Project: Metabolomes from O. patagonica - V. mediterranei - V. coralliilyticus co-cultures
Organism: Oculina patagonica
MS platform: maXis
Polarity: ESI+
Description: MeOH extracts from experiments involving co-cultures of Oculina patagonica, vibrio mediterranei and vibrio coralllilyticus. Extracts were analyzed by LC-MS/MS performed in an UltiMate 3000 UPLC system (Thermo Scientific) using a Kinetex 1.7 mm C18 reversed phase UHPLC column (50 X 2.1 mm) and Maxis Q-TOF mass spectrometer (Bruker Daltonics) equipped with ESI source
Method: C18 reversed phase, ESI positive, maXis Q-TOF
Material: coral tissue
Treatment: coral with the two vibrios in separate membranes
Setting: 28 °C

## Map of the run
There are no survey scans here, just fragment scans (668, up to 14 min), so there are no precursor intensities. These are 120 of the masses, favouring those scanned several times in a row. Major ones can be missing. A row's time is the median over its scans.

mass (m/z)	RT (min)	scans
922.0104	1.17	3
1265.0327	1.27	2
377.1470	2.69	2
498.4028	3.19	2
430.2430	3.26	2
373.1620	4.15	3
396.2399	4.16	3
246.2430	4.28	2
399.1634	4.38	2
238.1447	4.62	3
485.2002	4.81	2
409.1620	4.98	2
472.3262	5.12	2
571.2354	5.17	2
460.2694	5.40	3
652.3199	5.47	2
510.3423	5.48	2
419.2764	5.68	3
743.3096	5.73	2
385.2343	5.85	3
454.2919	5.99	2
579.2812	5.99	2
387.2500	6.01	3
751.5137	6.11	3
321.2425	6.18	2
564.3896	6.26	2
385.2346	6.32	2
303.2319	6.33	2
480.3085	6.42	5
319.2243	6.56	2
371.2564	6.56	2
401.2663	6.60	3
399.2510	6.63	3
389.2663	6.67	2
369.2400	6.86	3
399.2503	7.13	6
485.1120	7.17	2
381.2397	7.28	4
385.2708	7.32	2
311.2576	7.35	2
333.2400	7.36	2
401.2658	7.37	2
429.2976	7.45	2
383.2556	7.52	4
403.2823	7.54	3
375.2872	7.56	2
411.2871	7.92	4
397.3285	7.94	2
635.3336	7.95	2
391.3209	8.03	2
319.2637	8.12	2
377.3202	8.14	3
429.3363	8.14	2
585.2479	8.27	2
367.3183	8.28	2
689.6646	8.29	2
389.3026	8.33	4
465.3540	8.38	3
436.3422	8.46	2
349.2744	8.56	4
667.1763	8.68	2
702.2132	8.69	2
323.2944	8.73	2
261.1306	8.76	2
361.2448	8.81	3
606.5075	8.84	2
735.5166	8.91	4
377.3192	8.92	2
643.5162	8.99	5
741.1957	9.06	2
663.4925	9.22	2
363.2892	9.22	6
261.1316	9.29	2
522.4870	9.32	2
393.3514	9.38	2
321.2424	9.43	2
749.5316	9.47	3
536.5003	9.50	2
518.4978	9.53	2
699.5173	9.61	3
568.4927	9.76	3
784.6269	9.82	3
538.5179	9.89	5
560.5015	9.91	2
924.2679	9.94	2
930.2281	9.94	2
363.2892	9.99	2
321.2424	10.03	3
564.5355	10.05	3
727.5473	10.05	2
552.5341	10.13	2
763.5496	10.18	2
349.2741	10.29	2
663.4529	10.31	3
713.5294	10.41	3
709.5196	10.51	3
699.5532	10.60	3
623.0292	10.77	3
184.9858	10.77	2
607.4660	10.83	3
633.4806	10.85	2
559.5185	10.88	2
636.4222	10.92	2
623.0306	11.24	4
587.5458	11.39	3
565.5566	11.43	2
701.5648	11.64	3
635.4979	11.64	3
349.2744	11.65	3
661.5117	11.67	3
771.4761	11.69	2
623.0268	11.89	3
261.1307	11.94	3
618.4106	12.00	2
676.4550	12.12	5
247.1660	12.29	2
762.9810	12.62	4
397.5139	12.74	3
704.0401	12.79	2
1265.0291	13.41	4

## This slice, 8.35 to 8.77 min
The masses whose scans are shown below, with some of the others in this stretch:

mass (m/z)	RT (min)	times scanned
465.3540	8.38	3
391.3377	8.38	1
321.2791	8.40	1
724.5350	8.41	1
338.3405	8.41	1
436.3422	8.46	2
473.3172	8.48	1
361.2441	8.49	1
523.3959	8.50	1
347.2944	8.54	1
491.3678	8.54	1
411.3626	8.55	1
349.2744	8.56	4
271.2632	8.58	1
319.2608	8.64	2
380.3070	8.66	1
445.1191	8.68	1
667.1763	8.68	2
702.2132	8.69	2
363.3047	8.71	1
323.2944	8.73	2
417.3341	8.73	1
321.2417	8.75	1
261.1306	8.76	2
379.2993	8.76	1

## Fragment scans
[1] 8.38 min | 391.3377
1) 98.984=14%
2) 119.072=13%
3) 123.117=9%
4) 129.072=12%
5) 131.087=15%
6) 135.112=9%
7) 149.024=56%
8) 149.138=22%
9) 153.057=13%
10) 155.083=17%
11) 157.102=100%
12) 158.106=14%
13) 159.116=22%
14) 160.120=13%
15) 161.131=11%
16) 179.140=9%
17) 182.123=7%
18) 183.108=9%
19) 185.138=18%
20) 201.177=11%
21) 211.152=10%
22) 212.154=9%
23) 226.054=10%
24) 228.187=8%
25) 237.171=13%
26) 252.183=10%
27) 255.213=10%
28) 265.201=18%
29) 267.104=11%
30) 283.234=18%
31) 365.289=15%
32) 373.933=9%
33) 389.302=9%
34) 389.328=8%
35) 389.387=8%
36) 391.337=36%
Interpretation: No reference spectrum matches. Formula: undetermined. By mass alone: 157.102 C12H13+, 135.112 C5H15N2O2+.

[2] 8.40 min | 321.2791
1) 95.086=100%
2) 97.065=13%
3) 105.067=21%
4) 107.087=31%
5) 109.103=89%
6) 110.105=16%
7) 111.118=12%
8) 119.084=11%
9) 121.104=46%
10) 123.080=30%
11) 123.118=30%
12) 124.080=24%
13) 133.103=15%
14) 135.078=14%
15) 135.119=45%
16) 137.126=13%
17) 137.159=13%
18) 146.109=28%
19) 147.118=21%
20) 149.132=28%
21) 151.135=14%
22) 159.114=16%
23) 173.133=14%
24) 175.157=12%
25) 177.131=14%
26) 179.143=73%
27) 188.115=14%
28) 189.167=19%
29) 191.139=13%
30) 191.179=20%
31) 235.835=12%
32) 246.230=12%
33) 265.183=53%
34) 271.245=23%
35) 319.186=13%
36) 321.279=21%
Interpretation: Composition C21H37O2+; not identified further. Much of the strong signal is not assigned to this ion.

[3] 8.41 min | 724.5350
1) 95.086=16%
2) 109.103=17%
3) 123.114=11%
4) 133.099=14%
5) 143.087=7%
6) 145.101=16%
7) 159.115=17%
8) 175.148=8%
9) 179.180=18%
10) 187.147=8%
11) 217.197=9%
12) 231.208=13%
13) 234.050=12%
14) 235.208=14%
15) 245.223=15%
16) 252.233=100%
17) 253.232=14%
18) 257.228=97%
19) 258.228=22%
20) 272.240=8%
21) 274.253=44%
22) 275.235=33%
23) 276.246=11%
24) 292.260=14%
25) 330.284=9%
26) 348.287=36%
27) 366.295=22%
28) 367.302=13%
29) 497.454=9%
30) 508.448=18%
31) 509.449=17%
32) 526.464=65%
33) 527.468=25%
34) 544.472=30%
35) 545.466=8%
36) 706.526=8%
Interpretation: Probably HexCer 35:4;O3, C41H73NO9, as [M+H]+. Estimated probability 0.80.
Peak formulas, by exact mass:
  95.086 = C7H11+
  145.101 = C11H13+
  175.148 = C13H19+
  179.180 = C13H23+
  187.147 = C14H19+
  217.197 = C16H25+
  235.208 = C16H27O+
  252.233 = C16H30NO+
  257.228 = C19H29+
  272.240 = C19H30N+
  274.253 = C19H32N+
  275.235 = C19H31O+
  367.302 = C26H39O+
  497.454 = C31H61O4+
  526.464 = C35H60NO2+
  544.472 = C35H62NO3+
  706.526 = C41H72NO8+

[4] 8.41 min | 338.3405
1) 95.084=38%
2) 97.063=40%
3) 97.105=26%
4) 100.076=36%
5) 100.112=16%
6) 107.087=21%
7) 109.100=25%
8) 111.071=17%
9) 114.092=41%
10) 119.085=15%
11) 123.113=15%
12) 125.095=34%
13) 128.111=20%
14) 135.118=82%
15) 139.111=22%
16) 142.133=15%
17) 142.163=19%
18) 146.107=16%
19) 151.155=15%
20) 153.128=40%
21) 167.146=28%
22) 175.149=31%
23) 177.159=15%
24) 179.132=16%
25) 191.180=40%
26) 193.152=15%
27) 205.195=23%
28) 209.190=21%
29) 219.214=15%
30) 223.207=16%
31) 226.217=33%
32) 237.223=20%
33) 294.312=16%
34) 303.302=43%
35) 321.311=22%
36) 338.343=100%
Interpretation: Probably FA 22:1 amide, C22H43NO, as [M+H]+.

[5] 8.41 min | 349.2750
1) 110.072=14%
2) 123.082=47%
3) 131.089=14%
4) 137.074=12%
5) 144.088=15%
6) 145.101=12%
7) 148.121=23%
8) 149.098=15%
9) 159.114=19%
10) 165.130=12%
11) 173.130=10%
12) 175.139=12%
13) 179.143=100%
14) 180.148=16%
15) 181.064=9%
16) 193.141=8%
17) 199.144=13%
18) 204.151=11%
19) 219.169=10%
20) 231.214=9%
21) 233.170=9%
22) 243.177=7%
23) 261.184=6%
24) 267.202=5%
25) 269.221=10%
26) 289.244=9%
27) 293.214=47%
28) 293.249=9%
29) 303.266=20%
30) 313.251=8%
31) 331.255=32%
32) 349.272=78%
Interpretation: Composition C22H37O3+; not identified further. This scan alone may not settle the call. Estimated probability 0.93.
Peak formulas, by exact mass:
  145.101 = C11H13+
  149.098 = C10H13O+
  179.143 = C12H19O+
  261.184 = C17H25O2+
  293.214 = C18H29O3+
  293.249 = C19H33O2+
  303.266 = C21H35O+
  313.251 = C22H33O+
  349.272 = C22H37O3+ (precursor)
Possible structures for C22H36O3 [M+H]+ (probability):
  12,15-Epoxy-13,14-dimethyleicosa-10,12,14-trienoic acid, CCCCCc1oc(C=CCCCCCCCCC(=O)O)c(C)c1C (0.07)
  other (0.93)

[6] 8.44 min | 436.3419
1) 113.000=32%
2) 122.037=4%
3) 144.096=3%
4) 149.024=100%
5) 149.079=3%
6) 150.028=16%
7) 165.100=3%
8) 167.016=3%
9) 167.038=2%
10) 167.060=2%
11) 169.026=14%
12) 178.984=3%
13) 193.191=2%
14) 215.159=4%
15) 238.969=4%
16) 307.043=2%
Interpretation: Ion formula probably C26H46NO4+. Estimated probability 0.64.
Peak formulas, by exact mass:
  149.024 = C8H5O3+
Possible structures for C26H42O4 [M+NH4]+ (probability):
  Dinonyl phthalate, CCCCCCCCCOC(=O)c1ccccc1C(=O)OCCCCCCCCC (0.12)
  Octyl decyl phthalate, CCCCCCCCCCOC(=O)c1ccccc1C(=O)OCCCCCCCC (0.04)
  other (0.84)

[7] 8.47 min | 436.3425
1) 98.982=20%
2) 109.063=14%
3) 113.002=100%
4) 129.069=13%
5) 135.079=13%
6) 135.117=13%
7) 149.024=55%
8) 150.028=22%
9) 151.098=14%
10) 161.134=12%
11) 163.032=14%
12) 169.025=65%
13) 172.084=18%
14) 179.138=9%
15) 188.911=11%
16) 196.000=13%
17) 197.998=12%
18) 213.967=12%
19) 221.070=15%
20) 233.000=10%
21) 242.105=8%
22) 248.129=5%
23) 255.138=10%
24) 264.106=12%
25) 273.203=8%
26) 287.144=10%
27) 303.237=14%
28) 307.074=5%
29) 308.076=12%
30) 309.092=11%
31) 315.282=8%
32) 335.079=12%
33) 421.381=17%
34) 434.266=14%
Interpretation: Ion formula probably C26H46NO4+. Much of the strong signal is not assigned to this ion.

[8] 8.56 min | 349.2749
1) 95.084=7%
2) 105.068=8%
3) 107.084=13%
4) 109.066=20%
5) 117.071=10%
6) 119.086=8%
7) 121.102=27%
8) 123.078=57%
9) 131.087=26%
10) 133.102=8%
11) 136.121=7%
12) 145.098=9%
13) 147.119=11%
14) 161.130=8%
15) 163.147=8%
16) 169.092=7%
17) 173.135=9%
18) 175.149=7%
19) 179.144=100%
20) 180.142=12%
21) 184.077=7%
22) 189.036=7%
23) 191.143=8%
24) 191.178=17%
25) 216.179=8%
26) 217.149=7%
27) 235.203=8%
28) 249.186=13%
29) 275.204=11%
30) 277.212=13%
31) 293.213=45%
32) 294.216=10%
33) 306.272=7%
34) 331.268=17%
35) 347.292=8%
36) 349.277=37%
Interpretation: Ion formula probably C22H37O3+. Estimated probability 0.82.
Peak formulas, by exact mass:
  107.084 = C8H11+
  109.066 = C7H9O+
  117.071 = C9H9+
  119.086 = C9H11+
  121.102 = C9H13+
  131.087 = C10H11+
  133.102 = C10H13+
  175.149 = C13H19+
  179.144 = C12H19O+
  191.143 = C13H19O+
  191.178 = C14H23+
  249.186 = C16H25O2+
  293.213 = C18H29O3+
  349.277 = C22H37O3+ (precursor)
Possible structures for C22H36O3 [M+H]+ (probability):
  COCC1CC2(C)C(CCC3C2CCC2(C)C3CCC2(C)O)CC1=O (0.08)
  C=C(C)CC=CC1OC(C)(CC(=C)C(C)CC=CC(O)CO)CC1C (in silico) (0.03)
  other (0.89)

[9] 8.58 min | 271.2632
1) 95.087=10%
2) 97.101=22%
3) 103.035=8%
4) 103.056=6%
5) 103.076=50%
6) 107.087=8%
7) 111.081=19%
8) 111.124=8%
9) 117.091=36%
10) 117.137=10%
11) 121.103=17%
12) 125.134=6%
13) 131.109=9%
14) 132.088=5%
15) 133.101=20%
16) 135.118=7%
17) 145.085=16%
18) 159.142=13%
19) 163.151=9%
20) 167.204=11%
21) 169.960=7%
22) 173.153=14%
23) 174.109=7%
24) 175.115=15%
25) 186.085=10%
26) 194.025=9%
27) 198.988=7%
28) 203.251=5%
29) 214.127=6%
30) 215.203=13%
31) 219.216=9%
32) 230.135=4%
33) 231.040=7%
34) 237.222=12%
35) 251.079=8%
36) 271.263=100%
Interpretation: Likely Methyl hexadecanoate, CCCCCCCCCCCCCCCC(=O)OC or a close isomer (C17H34O2, [M+H]+).

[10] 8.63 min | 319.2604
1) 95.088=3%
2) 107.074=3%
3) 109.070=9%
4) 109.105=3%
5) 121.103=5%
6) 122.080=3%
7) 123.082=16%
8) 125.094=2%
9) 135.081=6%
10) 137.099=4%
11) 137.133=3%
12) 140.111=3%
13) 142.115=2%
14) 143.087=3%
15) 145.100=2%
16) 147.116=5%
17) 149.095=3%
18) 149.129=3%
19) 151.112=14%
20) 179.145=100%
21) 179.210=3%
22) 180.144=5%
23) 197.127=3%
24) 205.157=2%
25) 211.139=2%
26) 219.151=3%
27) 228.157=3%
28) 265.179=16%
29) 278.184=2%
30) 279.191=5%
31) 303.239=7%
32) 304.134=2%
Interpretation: Tentatively the lipid FA 18:1 methyl ester (C19H36O2, [M+Na]+). This ion alone may not settle the call. Estimated probability 0.51.
Peak formulas, by exact mass:
  147.116 = C11H15+
  151.112 = C10H15O+
  179.145 = C12H19O+

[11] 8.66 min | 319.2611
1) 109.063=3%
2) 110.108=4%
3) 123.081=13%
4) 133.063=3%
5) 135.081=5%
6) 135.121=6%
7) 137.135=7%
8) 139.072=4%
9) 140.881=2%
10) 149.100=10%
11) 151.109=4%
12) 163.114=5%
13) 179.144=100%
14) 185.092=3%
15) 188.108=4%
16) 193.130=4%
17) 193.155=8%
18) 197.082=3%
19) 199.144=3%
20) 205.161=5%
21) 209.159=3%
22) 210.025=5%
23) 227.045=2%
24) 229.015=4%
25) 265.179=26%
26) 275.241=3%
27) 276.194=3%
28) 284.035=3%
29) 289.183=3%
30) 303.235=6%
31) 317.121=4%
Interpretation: Tentatively the lipid FA 18:1 methyl ester (C19H36O2, [M+Na]+). This ion alone may not settle the call. Estimated probability 0.51.
Peak formulas, by exact mass:
  123.081 = C8H11O+
  151.109 = C8H16NaO+
  179.144 = C12H19O+
  193.155 = C11H22NaO+

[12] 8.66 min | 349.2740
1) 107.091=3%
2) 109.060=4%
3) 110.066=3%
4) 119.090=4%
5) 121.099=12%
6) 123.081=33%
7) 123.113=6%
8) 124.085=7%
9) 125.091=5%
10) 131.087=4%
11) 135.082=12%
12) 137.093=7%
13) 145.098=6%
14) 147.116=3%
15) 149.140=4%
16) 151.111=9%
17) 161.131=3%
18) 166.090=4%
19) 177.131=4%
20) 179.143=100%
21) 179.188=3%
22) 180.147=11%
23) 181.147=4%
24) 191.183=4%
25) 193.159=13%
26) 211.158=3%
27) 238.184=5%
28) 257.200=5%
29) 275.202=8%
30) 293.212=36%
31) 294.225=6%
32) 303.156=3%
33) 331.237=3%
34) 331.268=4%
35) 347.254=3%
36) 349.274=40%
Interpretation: Composition C22H37O3+; not identified further. Estimated probability 0.94.
Peak formulas, by exact mass:
  123.081 = C8H11O+
  151.111 = C10H15O+
  179.143 = C12H19O+
  193.159 = C13H21O+
  275.202 = C18H27O2+
  293.212 = C18H29O3+
  349.274 = C22H37O3+ (precursor)
Possible structures for C22H36O3 [M+H]+ (probability):
  12,15-Epoxy-13,14-dimethyleicosa-10,12,14-trienoic acid, CCCCCc1oc(C=CCCCCCCCCC(=O)O)c(C)c1C (0.19)
  CCCC=Cc1oc(CCCCCCCCCCC(=O)O)c(C)c1C (0.19)
  other (0.62)

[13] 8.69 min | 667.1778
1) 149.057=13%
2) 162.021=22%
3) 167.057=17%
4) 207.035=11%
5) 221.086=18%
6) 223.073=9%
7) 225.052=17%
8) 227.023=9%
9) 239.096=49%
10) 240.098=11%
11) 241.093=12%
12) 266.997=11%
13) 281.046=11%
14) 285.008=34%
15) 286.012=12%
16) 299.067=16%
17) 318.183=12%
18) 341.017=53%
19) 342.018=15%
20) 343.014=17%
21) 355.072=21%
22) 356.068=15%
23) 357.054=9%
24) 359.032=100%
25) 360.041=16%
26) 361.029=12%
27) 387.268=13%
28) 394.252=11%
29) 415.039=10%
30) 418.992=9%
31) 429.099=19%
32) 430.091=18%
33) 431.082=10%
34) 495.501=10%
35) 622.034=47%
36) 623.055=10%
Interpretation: Reads as siloxane background ion. This scan alone may not settle the call. Estimated probability 0.93.

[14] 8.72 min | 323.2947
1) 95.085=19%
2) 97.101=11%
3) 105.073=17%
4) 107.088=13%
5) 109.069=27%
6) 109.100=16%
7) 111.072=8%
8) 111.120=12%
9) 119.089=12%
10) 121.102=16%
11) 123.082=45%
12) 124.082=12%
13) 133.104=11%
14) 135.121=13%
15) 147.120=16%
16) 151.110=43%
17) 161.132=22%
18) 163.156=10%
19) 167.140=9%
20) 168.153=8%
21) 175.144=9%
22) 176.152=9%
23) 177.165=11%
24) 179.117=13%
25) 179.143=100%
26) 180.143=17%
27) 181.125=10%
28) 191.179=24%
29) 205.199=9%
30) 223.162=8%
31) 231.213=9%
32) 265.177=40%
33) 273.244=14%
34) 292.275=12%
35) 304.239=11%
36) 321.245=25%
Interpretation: Ion formula probably C21H39O2+. Much of the strong signal is not assigned to this ion.

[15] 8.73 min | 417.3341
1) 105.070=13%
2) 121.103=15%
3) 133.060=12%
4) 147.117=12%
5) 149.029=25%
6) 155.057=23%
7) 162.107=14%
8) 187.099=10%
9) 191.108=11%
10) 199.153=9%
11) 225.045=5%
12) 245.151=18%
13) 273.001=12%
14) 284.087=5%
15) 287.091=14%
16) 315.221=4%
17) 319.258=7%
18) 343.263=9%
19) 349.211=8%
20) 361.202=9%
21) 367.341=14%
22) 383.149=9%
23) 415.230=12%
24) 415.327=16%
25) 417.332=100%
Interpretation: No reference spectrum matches. Formula: undetermined. By mass alone: 147.117 C11H15+, 105.070 C8H9+.

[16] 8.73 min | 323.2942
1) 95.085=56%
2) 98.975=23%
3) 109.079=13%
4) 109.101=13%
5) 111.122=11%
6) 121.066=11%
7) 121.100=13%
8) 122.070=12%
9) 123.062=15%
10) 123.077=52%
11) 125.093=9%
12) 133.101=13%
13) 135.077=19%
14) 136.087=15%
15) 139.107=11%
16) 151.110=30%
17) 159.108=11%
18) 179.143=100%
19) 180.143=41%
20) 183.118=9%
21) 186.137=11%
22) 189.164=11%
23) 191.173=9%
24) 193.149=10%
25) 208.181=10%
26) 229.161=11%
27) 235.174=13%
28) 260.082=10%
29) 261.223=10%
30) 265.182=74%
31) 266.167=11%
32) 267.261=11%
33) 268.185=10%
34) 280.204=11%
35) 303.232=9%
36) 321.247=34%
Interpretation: Ion formula probably C21H39O2+. Much of the strong signal is not assigned to this ion.

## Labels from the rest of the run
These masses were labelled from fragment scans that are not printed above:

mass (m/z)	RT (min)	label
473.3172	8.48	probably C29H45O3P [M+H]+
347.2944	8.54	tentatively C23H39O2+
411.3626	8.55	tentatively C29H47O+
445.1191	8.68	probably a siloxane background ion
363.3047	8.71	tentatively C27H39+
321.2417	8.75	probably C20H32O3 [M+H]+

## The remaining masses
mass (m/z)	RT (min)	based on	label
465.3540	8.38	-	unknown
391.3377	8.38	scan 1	unknown
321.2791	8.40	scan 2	probably C21H37O2+ (the spectrum may be mixed)
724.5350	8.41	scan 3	likely HexCer 35:4;O3, C41H73NO9 [M+H]+
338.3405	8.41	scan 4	likely FA 22:1 amide, C22H43NO [M+H]+, usually a lab contaminant
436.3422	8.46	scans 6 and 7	tentatively C26H46NO4+
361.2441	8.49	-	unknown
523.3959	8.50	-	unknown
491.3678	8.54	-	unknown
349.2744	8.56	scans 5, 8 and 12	probably C22H37O3+
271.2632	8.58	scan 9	likely Methyl hexadecanoate or an isomer, C17H34O2 [M+H]+
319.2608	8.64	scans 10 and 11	tentatively FA 18:1 methyl ester, C19H36O2 [M+Na]+
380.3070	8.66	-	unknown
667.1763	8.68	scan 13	probably a siloxane background ion
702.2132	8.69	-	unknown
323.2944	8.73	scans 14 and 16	tentatively C21H39O2+ (the spectrum may be mixed)
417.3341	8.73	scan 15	unknown
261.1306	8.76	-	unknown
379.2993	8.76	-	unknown